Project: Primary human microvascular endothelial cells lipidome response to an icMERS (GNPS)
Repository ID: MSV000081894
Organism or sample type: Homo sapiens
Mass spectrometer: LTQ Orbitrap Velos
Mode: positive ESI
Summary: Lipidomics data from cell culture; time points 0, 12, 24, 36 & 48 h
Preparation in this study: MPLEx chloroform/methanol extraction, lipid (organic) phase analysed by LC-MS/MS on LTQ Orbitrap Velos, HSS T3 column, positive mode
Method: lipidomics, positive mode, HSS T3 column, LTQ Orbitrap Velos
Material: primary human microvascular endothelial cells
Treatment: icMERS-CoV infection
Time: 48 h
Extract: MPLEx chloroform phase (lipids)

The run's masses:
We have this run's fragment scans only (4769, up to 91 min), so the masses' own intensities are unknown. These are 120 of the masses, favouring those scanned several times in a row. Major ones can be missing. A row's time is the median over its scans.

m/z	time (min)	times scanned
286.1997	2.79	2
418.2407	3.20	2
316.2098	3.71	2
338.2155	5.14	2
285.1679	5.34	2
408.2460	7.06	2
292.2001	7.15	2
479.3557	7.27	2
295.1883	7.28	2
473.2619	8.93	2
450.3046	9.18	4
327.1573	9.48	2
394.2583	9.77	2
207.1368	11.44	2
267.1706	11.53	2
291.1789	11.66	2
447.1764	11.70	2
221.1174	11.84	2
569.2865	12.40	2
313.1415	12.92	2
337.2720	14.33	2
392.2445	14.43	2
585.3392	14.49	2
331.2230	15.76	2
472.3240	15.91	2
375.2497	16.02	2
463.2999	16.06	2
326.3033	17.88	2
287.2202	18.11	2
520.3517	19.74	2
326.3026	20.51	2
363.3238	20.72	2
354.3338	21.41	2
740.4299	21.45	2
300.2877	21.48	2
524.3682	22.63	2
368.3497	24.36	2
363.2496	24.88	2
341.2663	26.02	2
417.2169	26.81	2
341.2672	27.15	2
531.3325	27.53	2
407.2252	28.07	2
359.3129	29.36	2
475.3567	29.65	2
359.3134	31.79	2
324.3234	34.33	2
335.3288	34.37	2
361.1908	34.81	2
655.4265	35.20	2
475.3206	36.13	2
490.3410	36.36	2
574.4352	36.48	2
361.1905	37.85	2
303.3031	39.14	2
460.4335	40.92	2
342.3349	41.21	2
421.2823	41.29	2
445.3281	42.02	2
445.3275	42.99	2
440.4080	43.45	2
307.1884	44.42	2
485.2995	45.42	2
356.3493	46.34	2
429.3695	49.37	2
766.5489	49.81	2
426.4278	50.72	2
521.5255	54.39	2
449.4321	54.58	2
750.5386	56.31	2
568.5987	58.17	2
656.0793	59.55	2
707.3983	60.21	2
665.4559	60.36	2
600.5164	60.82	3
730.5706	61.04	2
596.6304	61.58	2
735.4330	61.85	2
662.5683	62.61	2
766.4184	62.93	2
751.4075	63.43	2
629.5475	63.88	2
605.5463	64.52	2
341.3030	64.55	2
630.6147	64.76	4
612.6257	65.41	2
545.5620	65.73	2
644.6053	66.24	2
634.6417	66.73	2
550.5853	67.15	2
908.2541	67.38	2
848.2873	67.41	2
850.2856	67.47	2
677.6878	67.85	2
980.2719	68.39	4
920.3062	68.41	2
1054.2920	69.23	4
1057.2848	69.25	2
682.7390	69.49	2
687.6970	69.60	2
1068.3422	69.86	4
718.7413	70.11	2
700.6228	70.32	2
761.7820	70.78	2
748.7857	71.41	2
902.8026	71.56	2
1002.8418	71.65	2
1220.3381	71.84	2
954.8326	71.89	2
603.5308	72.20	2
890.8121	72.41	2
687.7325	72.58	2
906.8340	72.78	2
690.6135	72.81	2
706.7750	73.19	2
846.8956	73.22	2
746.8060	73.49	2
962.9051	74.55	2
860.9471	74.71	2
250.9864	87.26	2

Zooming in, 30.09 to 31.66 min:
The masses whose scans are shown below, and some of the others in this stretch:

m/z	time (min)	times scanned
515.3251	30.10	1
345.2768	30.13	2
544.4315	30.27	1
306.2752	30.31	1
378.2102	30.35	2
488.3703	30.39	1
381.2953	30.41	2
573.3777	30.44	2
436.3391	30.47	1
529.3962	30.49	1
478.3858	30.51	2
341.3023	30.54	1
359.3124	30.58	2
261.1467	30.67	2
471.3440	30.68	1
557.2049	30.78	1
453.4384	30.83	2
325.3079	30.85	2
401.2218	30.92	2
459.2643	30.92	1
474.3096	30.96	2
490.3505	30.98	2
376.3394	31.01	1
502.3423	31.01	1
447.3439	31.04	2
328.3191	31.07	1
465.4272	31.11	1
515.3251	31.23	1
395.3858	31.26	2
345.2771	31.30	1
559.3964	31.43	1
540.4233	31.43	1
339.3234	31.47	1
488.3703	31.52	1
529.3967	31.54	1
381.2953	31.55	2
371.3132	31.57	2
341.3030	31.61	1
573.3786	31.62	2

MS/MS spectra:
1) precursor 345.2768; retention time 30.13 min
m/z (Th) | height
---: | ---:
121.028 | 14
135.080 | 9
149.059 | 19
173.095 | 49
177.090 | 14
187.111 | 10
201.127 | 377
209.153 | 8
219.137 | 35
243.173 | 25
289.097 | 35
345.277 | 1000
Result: Ion formula C23H37O2+; adduct and structure open. (p = 0.97).
Fragment ions: 149.059 = C9H9O2+ | 173.095 = C12H13O+ | 201.127 = C14H17O+ | 219.137 = C14H19O2+ | 243.173 = C17H23O+ | 345.277 = C23H37O2+ (precursor)

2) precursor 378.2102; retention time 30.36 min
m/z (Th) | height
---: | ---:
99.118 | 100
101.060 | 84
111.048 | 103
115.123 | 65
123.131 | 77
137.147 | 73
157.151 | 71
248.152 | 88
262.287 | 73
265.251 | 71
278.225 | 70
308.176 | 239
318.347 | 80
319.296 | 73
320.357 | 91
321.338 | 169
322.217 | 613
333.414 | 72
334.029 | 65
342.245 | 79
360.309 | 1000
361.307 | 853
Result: Fragments with one fitting formula: 115.123 C6H15N2+, 101.060 C5H9O2+. Formula: undetermined. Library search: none.

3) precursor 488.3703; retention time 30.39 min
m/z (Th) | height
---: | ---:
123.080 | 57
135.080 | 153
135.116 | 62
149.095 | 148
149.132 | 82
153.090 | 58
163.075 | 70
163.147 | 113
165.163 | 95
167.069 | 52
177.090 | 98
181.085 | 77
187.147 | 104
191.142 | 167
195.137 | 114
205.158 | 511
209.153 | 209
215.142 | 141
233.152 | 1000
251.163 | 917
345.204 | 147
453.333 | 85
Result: Ion formula C30H50NO4+; adduct and structure open. (p = 0.99).
Fragment ions: 123.080 = C8H11O+ | 135.080 = C9H11O+ | 135.116 = C10H15+ | 149.095 = C10H13O+ | 149.132 = C11H17+ | 153.090 = C9H13O2+ | 163.075 = C10H11O2+ | 163.147 = C12H19+ | 165.163 = C12H21+ | 167.069 = C9H11O3+ | 177.090 = C11H13O2+ | 181.085 = C10H13O3+ | 187.147 = C14H19+ | 191.142 = C13H19O+ | 195.137 = C12H19O2+ | 205.158 = C14H21O+ | 209.153 = C13H21O2+ | 215.142 = C15H19O+ | 233.152 = C15H21O2+ | 251.163 = C15H23O3+ | 345.204 = C21H29O4+ | 453.333 = C30H45O3+

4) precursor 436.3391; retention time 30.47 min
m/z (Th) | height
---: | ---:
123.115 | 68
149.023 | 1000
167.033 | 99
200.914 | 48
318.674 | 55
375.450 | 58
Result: C26H46NO4+; most likely C26H42O4 as [M+NH4]+. No structure assigned. (p = 0.82). Class: Benzene and substituted derivatives.
Ranked candidates for C26H42O4 [M+NH4]+: Dinonyl phthalate, CCCCCCCCCOC(=O)c1ccccc1C(=O)OCCCCCCCCC 10% | dinonan-2-yl benzene-1,3-dicarboxylate, CCCCCCCC(C)OC(=O)c1cccc(C(=O)OC(C)CCCCCCC)c1 3% | Di(2,6-dimethyl-4-heptyl) phthalate, CC(C)CC(CC(C)C)OC(=O)c1ccccc1C(=O)OC(CC(C)C)CC(C)C 3% | none of these 84%
Fragment ions: 123.115 = C9H15+ | 149.023 = C8H5O3+ | 167.033 = C8H7O4+

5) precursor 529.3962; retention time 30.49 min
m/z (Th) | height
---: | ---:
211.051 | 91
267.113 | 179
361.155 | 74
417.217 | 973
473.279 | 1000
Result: Ion formula probably C32H53N2O4+. Another ion of the same compound would help confirm this. Much of the strong signal is not assigned to this ion.

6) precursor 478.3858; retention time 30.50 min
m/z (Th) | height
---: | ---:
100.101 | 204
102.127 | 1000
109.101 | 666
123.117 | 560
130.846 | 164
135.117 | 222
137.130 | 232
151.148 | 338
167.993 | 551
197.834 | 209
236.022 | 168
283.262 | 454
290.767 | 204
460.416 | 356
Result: Ion formula C29H52NO4+; adduct and structure open. (p = 0.95).
Fragment ions: 102.127 = C6H16N+ | 109.101 = C8H13+ | 123.117 = C9H15+ | 135.117 = C10H15+ | 151.148 = C11H19+ | 283.262 = C18H35O2+

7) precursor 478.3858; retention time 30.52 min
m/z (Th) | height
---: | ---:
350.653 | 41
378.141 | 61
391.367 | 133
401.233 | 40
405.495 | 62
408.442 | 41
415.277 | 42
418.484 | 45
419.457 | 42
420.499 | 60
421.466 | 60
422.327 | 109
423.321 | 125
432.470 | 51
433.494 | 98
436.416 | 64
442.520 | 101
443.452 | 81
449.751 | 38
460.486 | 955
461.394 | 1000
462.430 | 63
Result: Ion formula probably C29H52NO4+. A better scan would help confirm this. Much of the strong signal is not assigned to this ion.

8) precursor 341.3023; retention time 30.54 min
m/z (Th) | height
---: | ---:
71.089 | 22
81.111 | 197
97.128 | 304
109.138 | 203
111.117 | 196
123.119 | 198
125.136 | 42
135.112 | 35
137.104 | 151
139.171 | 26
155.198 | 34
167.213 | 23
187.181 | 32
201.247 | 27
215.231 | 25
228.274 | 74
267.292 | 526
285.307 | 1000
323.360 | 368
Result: Ion formula probably C21H41O3+. A better scan would help confirm this.

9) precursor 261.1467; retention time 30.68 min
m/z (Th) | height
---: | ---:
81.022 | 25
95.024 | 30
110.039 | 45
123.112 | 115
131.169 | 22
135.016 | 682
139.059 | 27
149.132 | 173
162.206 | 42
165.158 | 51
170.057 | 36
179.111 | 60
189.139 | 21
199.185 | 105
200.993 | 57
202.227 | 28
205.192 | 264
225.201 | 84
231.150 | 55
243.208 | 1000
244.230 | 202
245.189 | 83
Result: Ion formula probably C16H21O3+. A better scan would help confirm this. Much of the strong signal is not assigned to this ion.

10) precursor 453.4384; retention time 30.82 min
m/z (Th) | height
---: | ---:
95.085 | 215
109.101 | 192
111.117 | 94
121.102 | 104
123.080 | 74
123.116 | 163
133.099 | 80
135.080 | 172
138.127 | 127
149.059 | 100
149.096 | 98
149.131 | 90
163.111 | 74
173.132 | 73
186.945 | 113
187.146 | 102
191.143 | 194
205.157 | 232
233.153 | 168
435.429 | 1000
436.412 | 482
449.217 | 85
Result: C28H57N2O2+; most likely C28H56N2O2 as [M+H]+. No structure assigned. (p = 0.80).
Fragment ions: 95.085 = C7H11+ | 109.101 = C8H13+ | 111.117 = C8H15+ | 121.102 = C9H13+ | 123.080 = C8H11O+ | 123.116 = C9H15+ | 135.080 = C9H11O+ | 138.127 = C9H16N+ | 149.096 = C10H13O+ | 149.131 = C11H17+ | 163.111 = C11H15O+ | 173.132 = C13H17+ | 191.143 = C13H19O+ | 205.157 = C14H21O+ | 435.429 = C28H55N2O+ | 436.412 = C28H54NO2+

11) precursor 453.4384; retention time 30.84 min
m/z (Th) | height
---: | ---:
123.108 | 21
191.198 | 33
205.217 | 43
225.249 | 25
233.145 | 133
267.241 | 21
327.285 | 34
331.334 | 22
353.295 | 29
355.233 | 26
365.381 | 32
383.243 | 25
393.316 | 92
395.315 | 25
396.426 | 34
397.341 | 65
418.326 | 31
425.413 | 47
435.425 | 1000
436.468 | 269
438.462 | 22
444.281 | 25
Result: Ion formula C28H57N2O2+; adduct and structure open. A better scan would help confirm this.

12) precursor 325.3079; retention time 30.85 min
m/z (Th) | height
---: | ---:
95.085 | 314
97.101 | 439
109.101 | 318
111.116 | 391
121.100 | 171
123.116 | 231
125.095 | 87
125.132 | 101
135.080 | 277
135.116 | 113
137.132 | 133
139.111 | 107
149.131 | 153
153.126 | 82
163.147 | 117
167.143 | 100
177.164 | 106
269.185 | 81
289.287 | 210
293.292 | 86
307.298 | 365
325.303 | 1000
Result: C21H41O2+; most likely C21H40O2 as [M+H]+. No structure assigned. (p = 0.90). Class: Fatty Acyls.
Fragment ions: 95.085 = C7H11+ | 97.101 = C7H13+ | 109.101 = C8H13+ | 111.116 = C8H15+ | 121.100 = C9H13+ | 123.116 = C9H15+ | 125.095 = C8H13O+ | 125.132 = C9H17+ | 135.116 = C10H15+ | 137.132 = C10H17+ | 139.111 = C9H15O+ | 149.131 = C11H17+ | 153.126 = C10H17O+ | 163.147 = C12H19+ | 167.143 = C11H19O+ | 177.164 = C13H21+ | 289.287 = C21H37+ | 307.298 = C21H39O+

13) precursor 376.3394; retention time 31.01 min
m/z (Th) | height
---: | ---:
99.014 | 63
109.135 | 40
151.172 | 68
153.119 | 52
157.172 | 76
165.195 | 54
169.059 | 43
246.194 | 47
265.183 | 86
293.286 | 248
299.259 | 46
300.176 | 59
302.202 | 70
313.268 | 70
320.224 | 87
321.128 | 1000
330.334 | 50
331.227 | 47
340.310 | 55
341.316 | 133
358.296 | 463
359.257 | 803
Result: Ion formula probably C21H46NO4+. Another ion of the same compound would help confirm this.

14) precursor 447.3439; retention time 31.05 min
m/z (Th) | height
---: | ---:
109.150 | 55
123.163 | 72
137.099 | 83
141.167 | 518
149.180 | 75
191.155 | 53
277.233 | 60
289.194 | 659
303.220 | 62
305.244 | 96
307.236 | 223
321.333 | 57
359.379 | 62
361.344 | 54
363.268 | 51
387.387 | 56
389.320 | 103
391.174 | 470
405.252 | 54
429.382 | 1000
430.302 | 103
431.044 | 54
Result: Ion formula C28H47O4+; adduct and structure open. A better scan would help confirm this. Much of the strong signal is not assigned to this ion.

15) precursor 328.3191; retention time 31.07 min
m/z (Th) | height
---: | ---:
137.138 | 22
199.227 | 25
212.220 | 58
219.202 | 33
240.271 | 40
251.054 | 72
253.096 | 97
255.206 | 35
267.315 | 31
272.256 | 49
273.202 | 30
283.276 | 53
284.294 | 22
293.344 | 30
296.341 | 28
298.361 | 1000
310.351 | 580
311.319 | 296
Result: Ion formula probably C20H42NO2+.

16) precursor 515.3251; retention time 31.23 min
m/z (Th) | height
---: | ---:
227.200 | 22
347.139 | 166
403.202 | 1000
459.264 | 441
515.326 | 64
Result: C31H48O4P+; most likely C31H47O4P as [M+H]+. No structure assigned. (p = 0.85).
Fragment ions: 347.139 = C19H24O4P+ | 403.202 = C23H32O4P+ | 459.264 = C27H40O4P+ | 515.326 = C31H48O4P+ (precursor)

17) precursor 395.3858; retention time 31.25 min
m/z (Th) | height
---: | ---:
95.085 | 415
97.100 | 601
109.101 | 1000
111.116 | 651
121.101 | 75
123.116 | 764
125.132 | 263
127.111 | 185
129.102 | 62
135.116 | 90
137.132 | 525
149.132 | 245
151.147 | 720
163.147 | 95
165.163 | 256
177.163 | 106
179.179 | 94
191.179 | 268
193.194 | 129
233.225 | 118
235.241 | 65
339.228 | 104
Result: C26H51O2+; most likely C26H50O2 as [M+H]+. No structure assigned. (p = 0.80).
Fragment ions: 95.085 = C7H11+ | 97.100 = C7H13+ | 109.101 = C8H13+ | 111.116 = C8H15+ | 121.101 = C9H13+ | 123.116 = C9H15+ | 125.132 = C9H17+ | 127.111 = C8H15O+ | 135.116 = C10H15+ | 137.132 = C10H17+ | 149.132 = C11H17+ | 151.147 = C11H19+ | 163.147 = C12H19+ | 165.163 = C12H21+ | 177.163 = C13H21+ | 179.179 = C13H23+ | 191.179 = C14H23+ | 193.194 = C14H25+ | 235.241 = C17H31+

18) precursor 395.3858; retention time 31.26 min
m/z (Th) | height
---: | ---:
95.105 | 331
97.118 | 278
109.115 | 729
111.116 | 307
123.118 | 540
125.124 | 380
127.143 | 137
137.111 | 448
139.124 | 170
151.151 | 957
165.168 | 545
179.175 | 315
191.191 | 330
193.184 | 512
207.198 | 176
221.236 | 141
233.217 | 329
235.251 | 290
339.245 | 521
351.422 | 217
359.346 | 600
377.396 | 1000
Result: Ion formula C26H51O2+; adduct and structure open. A better scan would help confirm this. Much of the strong signal is not assigned to this ion.

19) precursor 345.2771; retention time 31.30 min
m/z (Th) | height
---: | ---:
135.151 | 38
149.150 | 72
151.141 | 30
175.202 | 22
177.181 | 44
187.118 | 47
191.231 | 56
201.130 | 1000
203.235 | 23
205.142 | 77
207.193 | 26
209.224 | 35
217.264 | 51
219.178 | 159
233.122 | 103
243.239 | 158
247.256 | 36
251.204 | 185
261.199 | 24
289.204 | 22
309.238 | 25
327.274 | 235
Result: Ion formula C23H37O2+; adduct and structure open. A better scan would help confirm this.

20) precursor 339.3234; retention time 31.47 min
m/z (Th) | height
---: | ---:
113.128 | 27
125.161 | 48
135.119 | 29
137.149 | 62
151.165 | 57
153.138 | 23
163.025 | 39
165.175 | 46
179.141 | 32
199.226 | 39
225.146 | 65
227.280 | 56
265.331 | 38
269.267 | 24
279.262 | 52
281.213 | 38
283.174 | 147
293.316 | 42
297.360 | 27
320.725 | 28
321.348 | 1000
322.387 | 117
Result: Ion formula probably C22H43O2+. A better scan would help confirm this. Much of the strong signal is not assigned to this ion.

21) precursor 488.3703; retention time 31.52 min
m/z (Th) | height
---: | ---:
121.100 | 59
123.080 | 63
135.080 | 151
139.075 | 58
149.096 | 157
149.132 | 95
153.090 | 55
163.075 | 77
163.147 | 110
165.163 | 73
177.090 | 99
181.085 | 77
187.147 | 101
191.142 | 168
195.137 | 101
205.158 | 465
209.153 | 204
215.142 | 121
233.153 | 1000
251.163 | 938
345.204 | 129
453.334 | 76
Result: Ion formula C30H50NO4+; adduct and structure open. (p = 0.99).
Fragment ions: 121.100 = C9H13+ | 123.080 = C8H11O+ | 135.080 = C9H11O+ | 139.075 = C8H11O2+ | 149.096 = C10H13O+ | 149.132 = C11H17+ | 153.090 = C9H13O2+ | 163.075 = C10H11O2+ | 163.147 = C12H19+ | 165.163 = C12H21+ | 177.090 = C11H13O2+ | 181.085 = C10H13O3+ | 187.147 = C14H19+ | 191.142 = C13H19O+ | 195.137 = C12H19O2+ | 205.158 = C14H21O+ | 209.153 = C13H21O2+ | 215.142 = C15H19O+ | 233.153 = C15H21O2+ | 251.163 = C15H23O3+ | 345.204 = C21H29O4+ | 453.334 = C30H45O3+

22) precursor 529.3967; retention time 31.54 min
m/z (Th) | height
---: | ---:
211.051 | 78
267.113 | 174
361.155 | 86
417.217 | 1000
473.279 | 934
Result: Ion formula C32H53N2O4+; adduct and structure open. Another ion of the same compound would help confirm this. Much of the strong signal is not assigned to this ion.

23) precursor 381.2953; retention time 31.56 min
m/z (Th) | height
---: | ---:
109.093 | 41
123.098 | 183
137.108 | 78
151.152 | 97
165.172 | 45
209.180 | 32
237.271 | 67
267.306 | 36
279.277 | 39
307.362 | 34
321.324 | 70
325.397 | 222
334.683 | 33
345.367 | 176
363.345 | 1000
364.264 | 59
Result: Ion formula probably C21H42NaO4+. A better scan would help confirm this.

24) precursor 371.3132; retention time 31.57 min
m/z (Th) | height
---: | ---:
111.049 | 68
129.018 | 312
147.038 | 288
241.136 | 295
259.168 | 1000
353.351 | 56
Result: Ion formula C22H43O4+; adduct and structure open. A better scan would help confirm this. Much of the strong signal is not assigned to this ion.

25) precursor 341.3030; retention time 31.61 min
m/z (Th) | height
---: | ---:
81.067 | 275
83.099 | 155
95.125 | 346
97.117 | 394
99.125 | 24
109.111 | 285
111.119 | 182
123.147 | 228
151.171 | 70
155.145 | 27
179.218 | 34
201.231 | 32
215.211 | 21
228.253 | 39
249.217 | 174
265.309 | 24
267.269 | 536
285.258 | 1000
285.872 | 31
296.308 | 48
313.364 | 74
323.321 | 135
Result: Ion formula C21H41O3+; adduct and structure open. A better scan would help confirm this.

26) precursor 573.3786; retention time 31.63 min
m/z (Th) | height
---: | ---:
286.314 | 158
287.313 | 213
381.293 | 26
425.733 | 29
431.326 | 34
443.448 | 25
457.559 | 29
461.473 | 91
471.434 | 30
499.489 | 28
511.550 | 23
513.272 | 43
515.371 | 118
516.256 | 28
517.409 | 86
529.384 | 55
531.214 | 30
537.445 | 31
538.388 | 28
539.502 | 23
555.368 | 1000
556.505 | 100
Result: Mass differences fit H2O to 555.368. Formula candidates: C31H57O7S+ 0.12. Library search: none.

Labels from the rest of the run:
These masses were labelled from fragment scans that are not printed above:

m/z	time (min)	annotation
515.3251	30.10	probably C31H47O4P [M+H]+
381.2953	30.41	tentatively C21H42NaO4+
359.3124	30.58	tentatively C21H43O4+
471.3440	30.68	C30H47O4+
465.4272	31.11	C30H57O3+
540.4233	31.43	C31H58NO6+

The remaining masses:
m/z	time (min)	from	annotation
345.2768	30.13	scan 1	C23H37O2+
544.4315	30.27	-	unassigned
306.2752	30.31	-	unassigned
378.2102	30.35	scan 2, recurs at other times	unassigned (perhaps background, or a peak's tail)
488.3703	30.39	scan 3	C30H50NO4+
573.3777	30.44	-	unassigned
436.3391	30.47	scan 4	probably C26H42O4 [M+NH4]+
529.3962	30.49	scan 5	tentatively C32H53N2O4+ (the spectrum may be mixed)
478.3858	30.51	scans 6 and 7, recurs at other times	C29H52NO4+ (perhaps background, or a peak's tail)
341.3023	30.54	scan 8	tentatively C21H41O3+
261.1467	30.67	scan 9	tentatively C16H21O3+ (the spectrum may be mixed)
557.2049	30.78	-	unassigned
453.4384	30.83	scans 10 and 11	probably C28H56N2O2 [M+H]+
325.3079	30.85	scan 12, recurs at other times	probably C21H40O2 [M+H]+ (perhaps background, or a peak's tail)
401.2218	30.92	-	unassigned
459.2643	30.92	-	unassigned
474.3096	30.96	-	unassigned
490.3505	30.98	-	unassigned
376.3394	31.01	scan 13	tentatively C21H46NO4+
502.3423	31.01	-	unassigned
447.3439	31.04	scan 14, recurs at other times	probably C28H47O4+ (the spectrum may be mixed) (perhaps background, or a peak's tail)
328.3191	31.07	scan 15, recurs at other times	tentatively C20H42NO2+ (perhaps background, or a peak's tail)
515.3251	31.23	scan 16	probably C31H47O4P [M+H]+
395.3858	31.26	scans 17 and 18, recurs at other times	probably C26H50O2 [M+H]+ (perhaps background, or a peak's tail)
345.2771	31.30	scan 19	probably C23H37O2+
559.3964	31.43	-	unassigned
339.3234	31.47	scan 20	tentatively C22H43O2+ (the spectrum may be mixed)
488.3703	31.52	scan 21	C30H50NO4+
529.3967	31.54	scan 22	probably C32H53N2O4+ (the spectrum may be mixed)
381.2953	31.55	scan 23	tentatively C21H42NaO4+
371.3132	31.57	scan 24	probably C22H43O4+ (the spectrum may be mixed)
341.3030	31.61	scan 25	probably C21H41O3+
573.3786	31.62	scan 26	unassigned